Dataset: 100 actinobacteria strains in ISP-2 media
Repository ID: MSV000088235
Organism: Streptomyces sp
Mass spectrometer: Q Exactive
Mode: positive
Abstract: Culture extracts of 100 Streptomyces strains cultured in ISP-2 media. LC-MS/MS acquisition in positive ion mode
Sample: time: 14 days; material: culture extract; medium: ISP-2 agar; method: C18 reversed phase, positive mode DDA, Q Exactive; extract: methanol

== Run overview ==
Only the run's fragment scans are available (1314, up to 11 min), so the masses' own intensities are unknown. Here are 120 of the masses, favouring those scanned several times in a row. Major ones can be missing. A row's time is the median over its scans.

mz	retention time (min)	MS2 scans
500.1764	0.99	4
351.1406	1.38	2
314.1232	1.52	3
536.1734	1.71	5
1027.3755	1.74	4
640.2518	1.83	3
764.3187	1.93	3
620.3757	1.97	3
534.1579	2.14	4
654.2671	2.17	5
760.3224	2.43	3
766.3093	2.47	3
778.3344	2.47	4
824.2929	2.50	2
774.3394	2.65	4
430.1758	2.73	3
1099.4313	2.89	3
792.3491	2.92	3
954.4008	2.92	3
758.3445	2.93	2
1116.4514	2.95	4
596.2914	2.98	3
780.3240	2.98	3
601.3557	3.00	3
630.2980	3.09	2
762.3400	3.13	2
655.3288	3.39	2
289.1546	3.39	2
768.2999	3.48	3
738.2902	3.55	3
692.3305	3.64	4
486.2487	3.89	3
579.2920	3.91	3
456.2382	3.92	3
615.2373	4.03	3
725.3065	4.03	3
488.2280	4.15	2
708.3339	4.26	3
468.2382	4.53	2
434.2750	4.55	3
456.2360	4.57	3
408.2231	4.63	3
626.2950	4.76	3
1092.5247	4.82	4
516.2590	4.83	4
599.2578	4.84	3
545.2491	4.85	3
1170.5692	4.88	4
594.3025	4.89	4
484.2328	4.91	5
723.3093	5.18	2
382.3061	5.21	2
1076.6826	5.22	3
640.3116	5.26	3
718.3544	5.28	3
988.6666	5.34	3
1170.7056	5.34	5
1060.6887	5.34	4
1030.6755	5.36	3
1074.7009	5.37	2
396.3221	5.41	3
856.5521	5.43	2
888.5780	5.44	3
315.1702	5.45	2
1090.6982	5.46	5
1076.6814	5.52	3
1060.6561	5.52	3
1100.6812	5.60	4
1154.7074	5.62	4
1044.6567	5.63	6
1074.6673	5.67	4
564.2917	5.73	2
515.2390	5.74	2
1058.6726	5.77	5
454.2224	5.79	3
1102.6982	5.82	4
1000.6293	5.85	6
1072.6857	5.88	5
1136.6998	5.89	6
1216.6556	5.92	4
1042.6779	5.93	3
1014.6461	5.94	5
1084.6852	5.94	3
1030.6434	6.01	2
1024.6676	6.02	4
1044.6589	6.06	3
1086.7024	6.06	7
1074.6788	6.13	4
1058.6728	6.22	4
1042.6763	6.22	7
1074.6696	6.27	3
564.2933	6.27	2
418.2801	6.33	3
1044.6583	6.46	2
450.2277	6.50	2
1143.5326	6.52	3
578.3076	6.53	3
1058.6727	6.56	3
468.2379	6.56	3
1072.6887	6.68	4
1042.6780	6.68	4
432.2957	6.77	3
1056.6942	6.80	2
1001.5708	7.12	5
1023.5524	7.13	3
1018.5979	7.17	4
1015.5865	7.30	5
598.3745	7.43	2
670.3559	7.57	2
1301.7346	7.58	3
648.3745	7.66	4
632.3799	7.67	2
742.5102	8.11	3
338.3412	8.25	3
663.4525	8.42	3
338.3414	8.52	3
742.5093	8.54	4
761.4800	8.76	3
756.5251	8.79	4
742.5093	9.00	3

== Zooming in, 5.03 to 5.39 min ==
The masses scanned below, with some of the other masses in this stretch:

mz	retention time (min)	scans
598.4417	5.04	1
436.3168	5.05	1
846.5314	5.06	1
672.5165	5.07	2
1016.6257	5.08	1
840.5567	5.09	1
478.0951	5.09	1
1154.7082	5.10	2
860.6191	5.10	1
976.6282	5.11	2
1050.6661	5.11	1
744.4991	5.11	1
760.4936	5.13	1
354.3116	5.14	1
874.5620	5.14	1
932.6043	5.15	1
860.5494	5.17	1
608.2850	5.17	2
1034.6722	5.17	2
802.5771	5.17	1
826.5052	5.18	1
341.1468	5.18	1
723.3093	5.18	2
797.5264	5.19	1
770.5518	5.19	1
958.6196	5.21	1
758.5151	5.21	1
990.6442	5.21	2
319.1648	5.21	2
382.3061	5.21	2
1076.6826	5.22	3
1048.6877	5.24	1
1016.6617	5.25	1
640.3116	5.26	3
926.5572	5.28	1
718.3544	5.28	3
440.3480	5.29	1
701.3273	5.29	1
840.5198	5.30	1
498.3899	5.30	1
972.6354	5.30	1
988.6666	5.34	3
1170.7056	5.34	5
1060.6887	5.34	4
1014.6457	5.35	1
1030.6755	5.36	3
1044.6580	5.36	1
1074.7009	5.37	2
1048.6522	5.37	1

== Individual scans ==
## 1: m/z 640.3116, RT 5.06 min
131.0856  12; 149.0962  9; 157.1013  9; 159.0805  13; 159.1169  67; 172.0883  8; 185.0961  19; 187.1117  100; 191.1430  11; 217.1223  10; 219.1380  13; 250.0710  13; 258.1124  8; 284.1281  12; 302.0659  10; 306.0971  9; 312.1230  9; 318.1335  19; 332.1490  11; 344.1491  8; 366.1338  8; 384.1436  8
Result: Tentative formulas, best first: C35H46NO10+ 0.45. Low-mass fragments fit 159.1169 C12H15+, 157.1013 C12H13+, 149.0962 C10H13O+, 131.0856 C10H11+.

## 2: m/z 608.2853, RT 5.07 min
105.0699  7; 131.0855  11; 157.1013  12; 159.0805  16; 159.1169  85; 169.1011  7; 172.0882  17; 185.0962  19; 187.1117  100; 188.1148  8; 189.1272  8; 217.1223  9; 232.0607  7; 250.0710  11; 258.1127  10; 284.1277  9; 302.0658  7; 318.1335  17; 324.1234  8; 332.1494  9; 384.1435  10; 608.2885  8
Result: Tentative formulas, best first: C34H42NO9+ 0.52. Assuming C34H42NO9+: peaks explained: 384.1435 C21H22NO6+, 332.1494 C18H22NO5+, 324.1234 C19H18NO4+, 318.1335 C17H20NO5+, 302.0658 C15H12NO6+, 284.1277 C17H18NO3+, 258.1127 C15H16NO3+, 250.0710 C12H12NO5+, 232.0607 C12H10NO4+, 217.1223 C14H17O2+, 189.1272 C13H17O+, 187.1117 C13H15O+, 185.0962 C13H13O+, 169.1011 C13H13+, 159.1169 C12H15+, 159.0805 C11H11O+, 157.1013 C12H13+, 131.0855 C10H11+, 105.0699 C8H9+.

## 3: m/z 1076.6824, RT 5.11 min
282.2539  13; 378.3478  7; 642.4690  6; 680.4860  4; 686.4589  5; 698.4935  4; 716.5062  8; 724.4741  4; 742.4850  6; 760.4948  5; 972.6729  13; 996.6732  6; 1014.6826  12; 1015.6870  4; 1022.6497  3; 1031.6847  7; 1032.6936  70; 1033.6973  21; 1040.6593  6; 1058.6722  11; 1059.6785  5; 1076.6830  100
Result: Best ion formula, uncertain: C54H98N3O18+. (p = 0.61).
Annotated peaks: 282.2539: C16H32N3O+ | 378.3478: C23H44N3O+ | 642.4690: C34H64N3O8+ | 680.4860: C37H66N3O8+ | 686.4589: C35H64N3O10+ | 698.4935: C37H68N3O9+ | 724.4741: C38H66N3O10+ | 742.4850: C38H68N3O11+ | 760.4948: C38H70N3O12+ | 972.6729: C51H94N3O14+ | 996.6732: C53H94N3O14+ loss of CH4O4 | 1014.6826: C53H96N3O15+ loss of CH2O3 | 1022.6497: C54H92N3O15+ loss of 3 H2O | 1032.6936: C53H98N3O16+ loss of CO2 | 1040.6593: C54H94N3O16+ loss of 2 H2O | 1058.6722: C54H96N3O17+ loss of H2O | 1076.6830: precursor

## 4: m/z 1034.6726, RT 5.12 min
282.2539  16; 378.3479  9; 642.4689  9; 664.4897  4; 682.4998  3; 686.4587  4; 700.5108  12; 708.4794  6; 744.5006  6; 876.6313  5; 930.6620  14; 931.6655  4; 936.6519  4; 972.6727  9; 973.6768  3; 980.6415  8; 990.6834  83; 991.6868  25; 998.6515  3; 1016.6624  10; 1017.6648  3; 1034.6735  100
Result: Mass differences fit H2O to 1016.6624, CO2 to 990.6834.

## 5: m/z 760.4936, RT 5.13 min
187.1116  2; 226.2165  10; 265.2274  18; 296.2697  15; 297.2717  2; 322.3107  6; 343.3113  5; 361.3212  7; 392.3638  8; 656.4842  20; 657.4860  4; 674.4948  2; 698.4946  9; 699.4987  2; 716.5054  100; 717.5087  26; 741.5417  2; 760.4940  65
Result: Best ion formula, uncertain: C37H67N7NaO8+. (p = 0.57).
Annotated peaks: 226.2165: C14H28NO+ | 265.2274: C16H29N2O+ | 296.2697: C17H34N3O+ | 322.3107: C21H40NO+ | 343.3113: C23H39N2+ | 361.3212: C23H41N2O+ | 392.3638: C24H46N3O+ | 698.4946: C36H65N7NaO5+ loss of CH2O3 | 716.5054: C36H67N7NaO6+ loss of CO2 | 760.4940: precursor

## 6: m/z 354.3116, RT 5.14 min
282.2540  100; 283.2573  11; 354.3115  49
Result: Best ion formula, uncertain: C20H40N3O2+. (p = 0.85).
Annotated peaks: 282.2540: C16H32N3O+ loss of C4H8O | 354.3115: precursor

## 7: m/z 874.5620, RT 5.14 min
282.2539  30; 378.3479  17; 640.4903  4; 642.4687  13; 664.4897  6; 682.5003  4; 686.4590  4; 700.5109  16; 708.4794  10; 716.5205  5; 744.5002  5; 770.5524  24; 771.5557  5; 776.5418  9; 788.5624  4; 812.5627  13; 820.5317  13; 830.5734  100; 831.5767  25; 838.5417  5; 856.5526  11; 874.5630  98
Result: Mass differences fit H2O to 856.5526, CO2 to 830.5734, 3 H2O to 820.5317.

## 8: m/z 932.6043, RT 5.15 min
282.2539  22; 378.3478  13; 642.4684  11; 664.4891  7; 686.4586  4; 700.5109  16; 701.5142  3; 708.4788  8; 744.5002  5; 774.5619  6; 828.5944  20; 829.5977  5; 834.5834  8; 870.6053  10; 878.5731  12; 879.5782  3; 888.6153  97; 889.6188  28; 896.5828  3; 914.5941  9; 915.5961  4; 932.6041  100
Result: Mass differences fit CO2 to 888.6153, 3 H2O to 878.5731.

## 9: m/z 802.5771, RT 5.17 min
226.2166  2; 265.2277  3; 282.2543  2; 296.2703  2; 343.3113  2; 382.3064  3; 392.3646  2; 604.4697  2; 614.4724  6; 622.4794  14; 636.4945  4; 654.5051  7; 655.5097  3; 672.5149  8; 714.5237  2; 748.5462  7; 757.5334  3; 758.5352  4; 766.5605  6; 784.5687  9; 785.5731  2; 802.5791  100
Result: Mass differences fit H2O to 784.5687, 3 H2O to 748.5462.

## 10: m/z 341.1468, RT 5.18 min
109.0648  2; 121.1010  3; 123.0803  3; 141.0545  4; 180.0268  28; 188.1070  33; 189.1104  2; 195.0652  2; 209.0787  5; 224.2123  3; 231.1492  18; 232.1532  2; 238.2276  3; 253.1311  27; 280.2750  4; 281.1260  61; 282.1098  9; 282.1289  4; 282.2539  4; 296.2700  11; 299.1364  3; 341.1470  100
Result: Ion C17H22N2NaO4+, likely [M+Na]+ of C17H22N2O4; structure open. (p = 0.97).
Annotated peaks: 121.1010: C9H13+ | 123.0803: C8H11O+ | 141.0545: C7H9O3+ | 180.0268: C6H7NNaO4+ | 188.1070: C12H14NO+ | 209.0787: C9H14NaO4+ | 231.1492: C14H19N2O+ | 253.1311: C14H18N2NaO+ loss of C3H4O3 | 281.1260: C15H18N2NaO2+ loss of C2H4O2 | 282.1098: C15H17NNaO3+ loss of C2H5NO | 299.1364: C15H20N2NaO3+ loss of C2H2O | 341.1470: precursor

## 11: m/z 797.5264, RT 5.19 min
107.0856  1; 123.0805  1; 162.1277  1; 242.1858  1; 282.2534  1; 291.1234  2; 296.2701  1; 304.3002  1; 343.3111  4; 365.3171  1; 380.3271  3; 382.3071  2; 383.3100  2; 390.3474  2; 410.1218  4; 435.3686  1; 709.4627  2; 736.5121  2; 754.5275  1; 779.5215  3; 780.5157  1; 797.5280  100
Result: Low-mass fragments fit 162.1277 C11H16N+, 123.0805 C8H11O+, 107.0856 C8H11+.

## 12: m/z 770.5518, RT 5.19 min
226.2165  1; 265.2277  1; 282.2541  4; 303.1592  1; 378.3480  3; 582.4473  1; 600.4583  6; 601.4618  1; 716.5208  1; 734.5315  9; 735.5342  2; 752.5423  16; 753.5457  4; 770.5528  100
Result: Mass differences fit H2O to 752.5423, 2 H2O to 734.5315.

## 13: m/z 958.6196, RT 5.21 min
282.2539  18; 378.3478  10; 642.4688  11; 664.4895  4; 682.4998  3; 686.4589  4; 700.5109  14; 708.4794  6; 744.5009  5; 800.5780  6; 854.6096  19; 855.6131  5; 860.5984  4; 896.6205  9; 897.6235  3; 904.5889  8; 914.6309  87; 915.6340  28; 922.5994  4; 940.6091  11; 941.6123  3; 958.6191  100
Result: Mass differences fit H2O to 940.6091, CO2 to 914.6309.

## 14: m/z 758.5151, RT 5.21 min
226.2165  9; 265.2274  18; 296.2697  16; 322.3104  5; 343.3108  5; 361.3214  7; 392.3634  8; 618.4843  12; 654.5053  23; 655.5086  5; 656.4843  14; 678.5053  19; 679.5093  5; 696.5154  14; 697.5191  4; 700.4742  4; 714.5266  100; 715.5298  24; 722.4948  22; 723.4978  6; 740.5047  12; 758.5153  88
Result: Mass differences fit H2O to 740.5047, 2 H2O to 722.4948, CO2 to 714.5266.

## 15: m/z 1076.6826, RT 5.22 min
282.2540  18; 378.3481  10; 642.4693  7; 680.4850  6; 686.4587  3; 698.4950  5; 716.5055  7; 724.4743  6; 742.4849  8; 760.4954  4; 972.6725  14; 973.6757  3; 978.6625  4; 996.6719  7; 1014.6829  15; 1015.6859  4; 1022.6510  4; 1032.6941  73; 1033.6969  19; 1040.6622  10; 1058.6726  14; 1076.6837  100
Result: Best ion formula, uncertain: C54H98N3O18+. (p = 0.61).
Annotated peaks: 282.2540: C16H32N3O+ | 378.3481: C23H44N3O+ | 680.4850: C37H66N3O8+ | 686.4587: C35H64N3O10+ | 698.4950: C37H68N3O9+ | 716.5055: C37H70N3O10+ | 724.4743: C38H66N3O10+ | 742.4849: C38H68N3O11+ | 760.4954: C38H70N3O12+ | 972.6725: C51H94N3O14+ | 978.6625: C53H92N3O13+ | 996.6719: C53H94N3O14+ loss of CH4O4 | 1014.6829: C53H96N3O15+ loss of CH2O3 | 1022.6510: C54H92N3O15+ loss of 3 H2O | 1032.6941: C53H98N3O16+ loss of CO2 | 1040.6622: C54H94N3O16+ loss of 2 H2O | 1058.6726: C54H96N3O17+ loss of H2O | 1076.6837: precursor

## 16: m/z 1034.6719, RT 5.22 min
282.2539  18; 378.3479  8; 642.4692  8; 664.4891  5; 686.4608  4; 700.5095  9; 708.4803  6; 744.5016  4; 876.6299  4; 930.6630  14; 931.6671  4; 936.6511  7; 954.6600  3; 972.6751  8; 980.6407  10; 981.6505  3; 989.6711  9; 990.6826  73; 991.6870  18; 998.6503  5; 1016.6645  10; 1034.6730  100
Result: Mass differences fit H2O to 1016.6645, CO2 to 990.6826, 3 H2O to 980.6407.

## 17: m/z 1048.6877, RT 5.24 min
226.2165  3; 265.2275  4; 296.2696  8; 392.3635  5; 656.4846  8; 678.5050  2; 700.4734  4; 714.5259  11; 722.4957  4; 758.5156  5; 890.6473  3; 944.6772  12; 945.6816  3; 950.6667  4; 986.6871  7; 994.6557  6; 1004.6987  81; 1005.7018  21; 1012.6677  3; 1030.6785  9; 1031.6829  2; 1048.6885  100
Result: Mass differences fit H2O to 1030.6785, CO2 to 1004.6987.

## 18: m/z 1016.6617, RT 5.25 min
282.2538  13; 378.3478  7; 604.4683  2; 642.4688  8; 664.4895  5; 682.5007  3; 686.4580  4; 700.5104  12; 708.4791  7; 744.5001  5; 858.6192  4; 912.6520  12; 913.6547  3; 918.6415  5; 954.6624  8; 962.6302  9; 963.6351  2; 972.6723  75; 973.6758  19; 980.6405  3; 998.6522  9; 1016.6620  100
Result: Mass differences fit H2O to 998.6522, CO2 to 972.6723, 3 H2O to 962.6302.

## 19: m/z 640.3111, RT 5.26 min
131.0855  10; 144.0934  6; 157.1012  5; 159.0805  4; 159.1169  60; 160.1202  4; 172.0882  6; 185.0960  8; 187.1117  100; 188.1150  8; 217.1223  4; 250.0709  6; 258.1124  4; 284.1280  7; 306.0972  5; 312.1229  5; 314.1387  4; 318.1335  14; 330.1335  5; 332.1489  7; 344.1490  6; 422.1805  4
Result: Tentative formulas, best first: C35H46NO10+ 0.29. Low-mass fragments fit 159.1169 C12H15+, 157.1012 C12H13+, 131.0855 C10H11+.

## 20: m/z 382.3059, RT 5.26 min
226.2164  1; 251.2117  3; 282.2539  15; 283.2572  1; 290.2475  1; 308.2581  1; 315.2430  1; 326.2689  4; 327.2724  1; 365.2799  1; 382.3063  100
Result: Ion C21H40N3O3+, likely [M+H]+ of C21H39N3O3; structure open. (p = 0.87).
Annotated peaks: 226.2164: C14H28NO+ | 251.2117: C15H27N2O+ | 282.2539: C16H32N3O+ | 290.2475: C19H32NO+ loss of C2H8N2O2 | 308.2581: C19H34NO2+ loss of C2H6N2O | 315.2430: C20H31N2O+ | 326.2689: C19H36NO3+ loss of C2H4N2 | 365.2799: C21H37N2O3+ loss of NH3 | 382.3063: precursor

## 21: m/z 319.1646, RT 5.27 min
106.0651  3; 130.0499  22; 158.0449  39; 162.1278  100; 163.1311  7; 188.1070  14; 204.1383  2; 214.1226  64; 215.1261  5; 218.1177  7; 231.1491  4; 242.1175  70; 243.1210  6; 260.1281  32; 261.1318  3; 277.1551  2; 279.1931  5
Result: Elutes with scan 10, and the two masses fit one molecule, C17H22N2O4, as [M+Na]+ there and [M+H]+ here. That would make the ion C17H23N2O4+.
Annotated peaks: 130.0499: C5H8NO3+ | 158.0449: C6H8NO4+ | 162.1278: C11H16N+ | 188.1070: C12H14NO+ | 204.1383: C13H18NO+ | 214.1226: C14H16NO+ | 218.1177: C13H16NO2+ | 231.1491: C14H19N2O+ loss of C3H4O3 | 242.1175: C15H16NO2+ loss of C2H7NO2 | 260.1281: C15H18NO3+ loss of C2H5NO | 277.1551: C15H21N2O3+ loss of C2H2O

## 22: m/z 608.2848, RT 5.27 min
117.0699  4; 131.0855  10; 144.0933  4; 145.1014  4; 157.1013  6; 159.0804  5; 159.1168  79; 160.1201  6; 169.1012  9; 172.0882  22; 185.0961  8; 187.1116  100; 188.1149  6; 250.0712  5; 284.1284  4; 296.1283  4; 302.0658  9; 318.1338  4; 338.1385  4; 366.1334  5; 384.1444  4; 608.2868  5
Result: Tentative formulas, best first: C34H42NO9+ 0.38. Low-mass fragments fit 169.1012 C13H13+, 159.1168 C12H15+, 157.1013 C12H13+, 131.0855 C10H11+.

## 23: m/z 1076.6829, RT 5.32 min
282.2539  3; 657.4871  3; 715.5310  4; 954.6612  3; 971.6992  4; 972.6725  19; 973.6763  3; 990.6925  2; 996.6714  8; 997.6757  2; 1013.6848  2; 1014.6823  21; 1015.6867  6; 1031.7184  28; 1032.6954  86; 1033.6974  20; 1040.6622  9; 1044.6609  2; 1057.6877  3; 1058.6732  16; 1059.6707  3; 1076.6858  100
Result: Best ion formula, uncertain: C54H98N3O18+. (p = 0.61).
Annotated peaks: 715.5310: C35H75N2O12+ | 954.6612: C51H92N3O13+ | 972.6725: C51H94N3O14+ | 996.6714: C53H94N3O14+ loss of CH4O4 | 1014.6823: C53H96N3O15+ loss of CH2O3 | 1032.6954: C53H98N3O16+ loss of CO2 | 1040.6622: C54H94N3O16+ loss of 2 H2O | 1058.6732: C54H96N3O17+ loss of H2O | 1076.6858: precursor

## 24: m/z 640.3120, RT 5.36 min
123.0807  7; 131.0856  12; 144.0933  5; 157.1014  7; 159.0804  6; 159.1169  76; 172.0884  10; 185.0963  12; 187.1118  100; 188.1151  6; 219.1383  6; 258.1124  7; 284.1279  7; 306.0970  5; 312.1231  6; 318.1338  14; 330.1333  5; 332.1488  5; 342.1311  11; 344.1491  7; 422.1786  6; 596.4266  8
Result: Tentative formulas, best first: C35H46NO10+ 0.46. Low-mass fragments fit 159.1169 C12H15+, 157.1014 C12H13+, 131.0856 C10H11+, 123.0807 C8H11O+.

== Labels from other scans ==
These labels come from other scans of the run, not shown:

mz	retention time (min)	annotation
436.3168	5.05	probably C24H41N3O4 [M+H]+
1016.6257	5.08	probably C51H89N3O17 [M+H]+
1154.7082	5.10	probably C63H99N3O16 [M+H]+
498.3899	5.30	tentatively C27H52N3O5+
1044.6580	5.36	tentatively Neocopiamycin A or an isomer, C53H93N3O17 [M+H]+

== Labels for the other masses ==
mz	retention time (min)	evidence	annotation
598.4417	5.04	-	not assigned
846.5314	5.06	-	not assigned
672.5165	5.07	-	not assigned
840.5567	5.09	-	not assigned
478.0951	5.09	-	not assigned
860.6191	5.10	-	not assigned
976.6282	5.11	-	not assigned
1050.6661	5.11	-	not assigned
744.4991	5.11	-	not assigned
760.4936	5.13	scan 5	tentatively C37H67N7NaO8+
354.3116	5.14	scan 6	tentatively C20H40N3O2+
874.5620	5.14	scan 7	not assigned
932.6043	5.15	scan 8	not assigned
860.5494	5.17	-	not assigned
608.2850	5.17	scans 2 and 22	not assigned
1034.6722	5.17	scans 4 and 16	not assigned
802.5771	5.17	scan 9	not assigned
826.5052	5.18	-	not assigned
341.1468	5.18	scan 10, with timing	probably [M+Na]+ of the molecule that gives 319.1648 (C17H22N2O4)
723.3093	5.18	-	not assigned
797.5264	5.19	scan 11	not assigned
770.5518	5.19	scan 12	not assigned
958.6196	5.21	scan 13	not assigned
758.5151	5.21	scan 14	not assigned
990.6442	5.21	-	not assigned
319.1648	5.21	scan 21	probably C17H22N2O4 [M+H]+
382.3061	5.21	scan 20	probably C21H39N3O3 [M+H]+
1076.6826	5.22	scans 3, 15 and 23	tentatively C54H98N3O18+
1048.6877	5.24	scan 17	not assigned
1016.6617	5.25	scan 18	not assigned
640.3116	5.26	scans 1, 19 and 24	not assigned
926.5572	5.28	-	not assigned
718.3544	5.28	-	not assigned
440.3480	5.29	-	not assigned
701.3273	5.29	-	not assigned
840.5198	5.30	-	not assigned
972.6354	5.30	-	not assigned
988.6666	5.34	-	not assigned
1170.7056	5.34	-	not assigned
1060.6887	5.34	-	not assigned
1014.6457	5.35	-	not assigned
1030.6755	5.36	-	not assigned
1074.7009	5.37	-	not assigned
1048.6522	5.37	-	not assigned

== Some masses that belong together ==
- At 5.21 min, 2 masses probably come from one molecule, C17H22N2O4: 319.1648 [M+H]+ and 341.1468 [M+Na]+.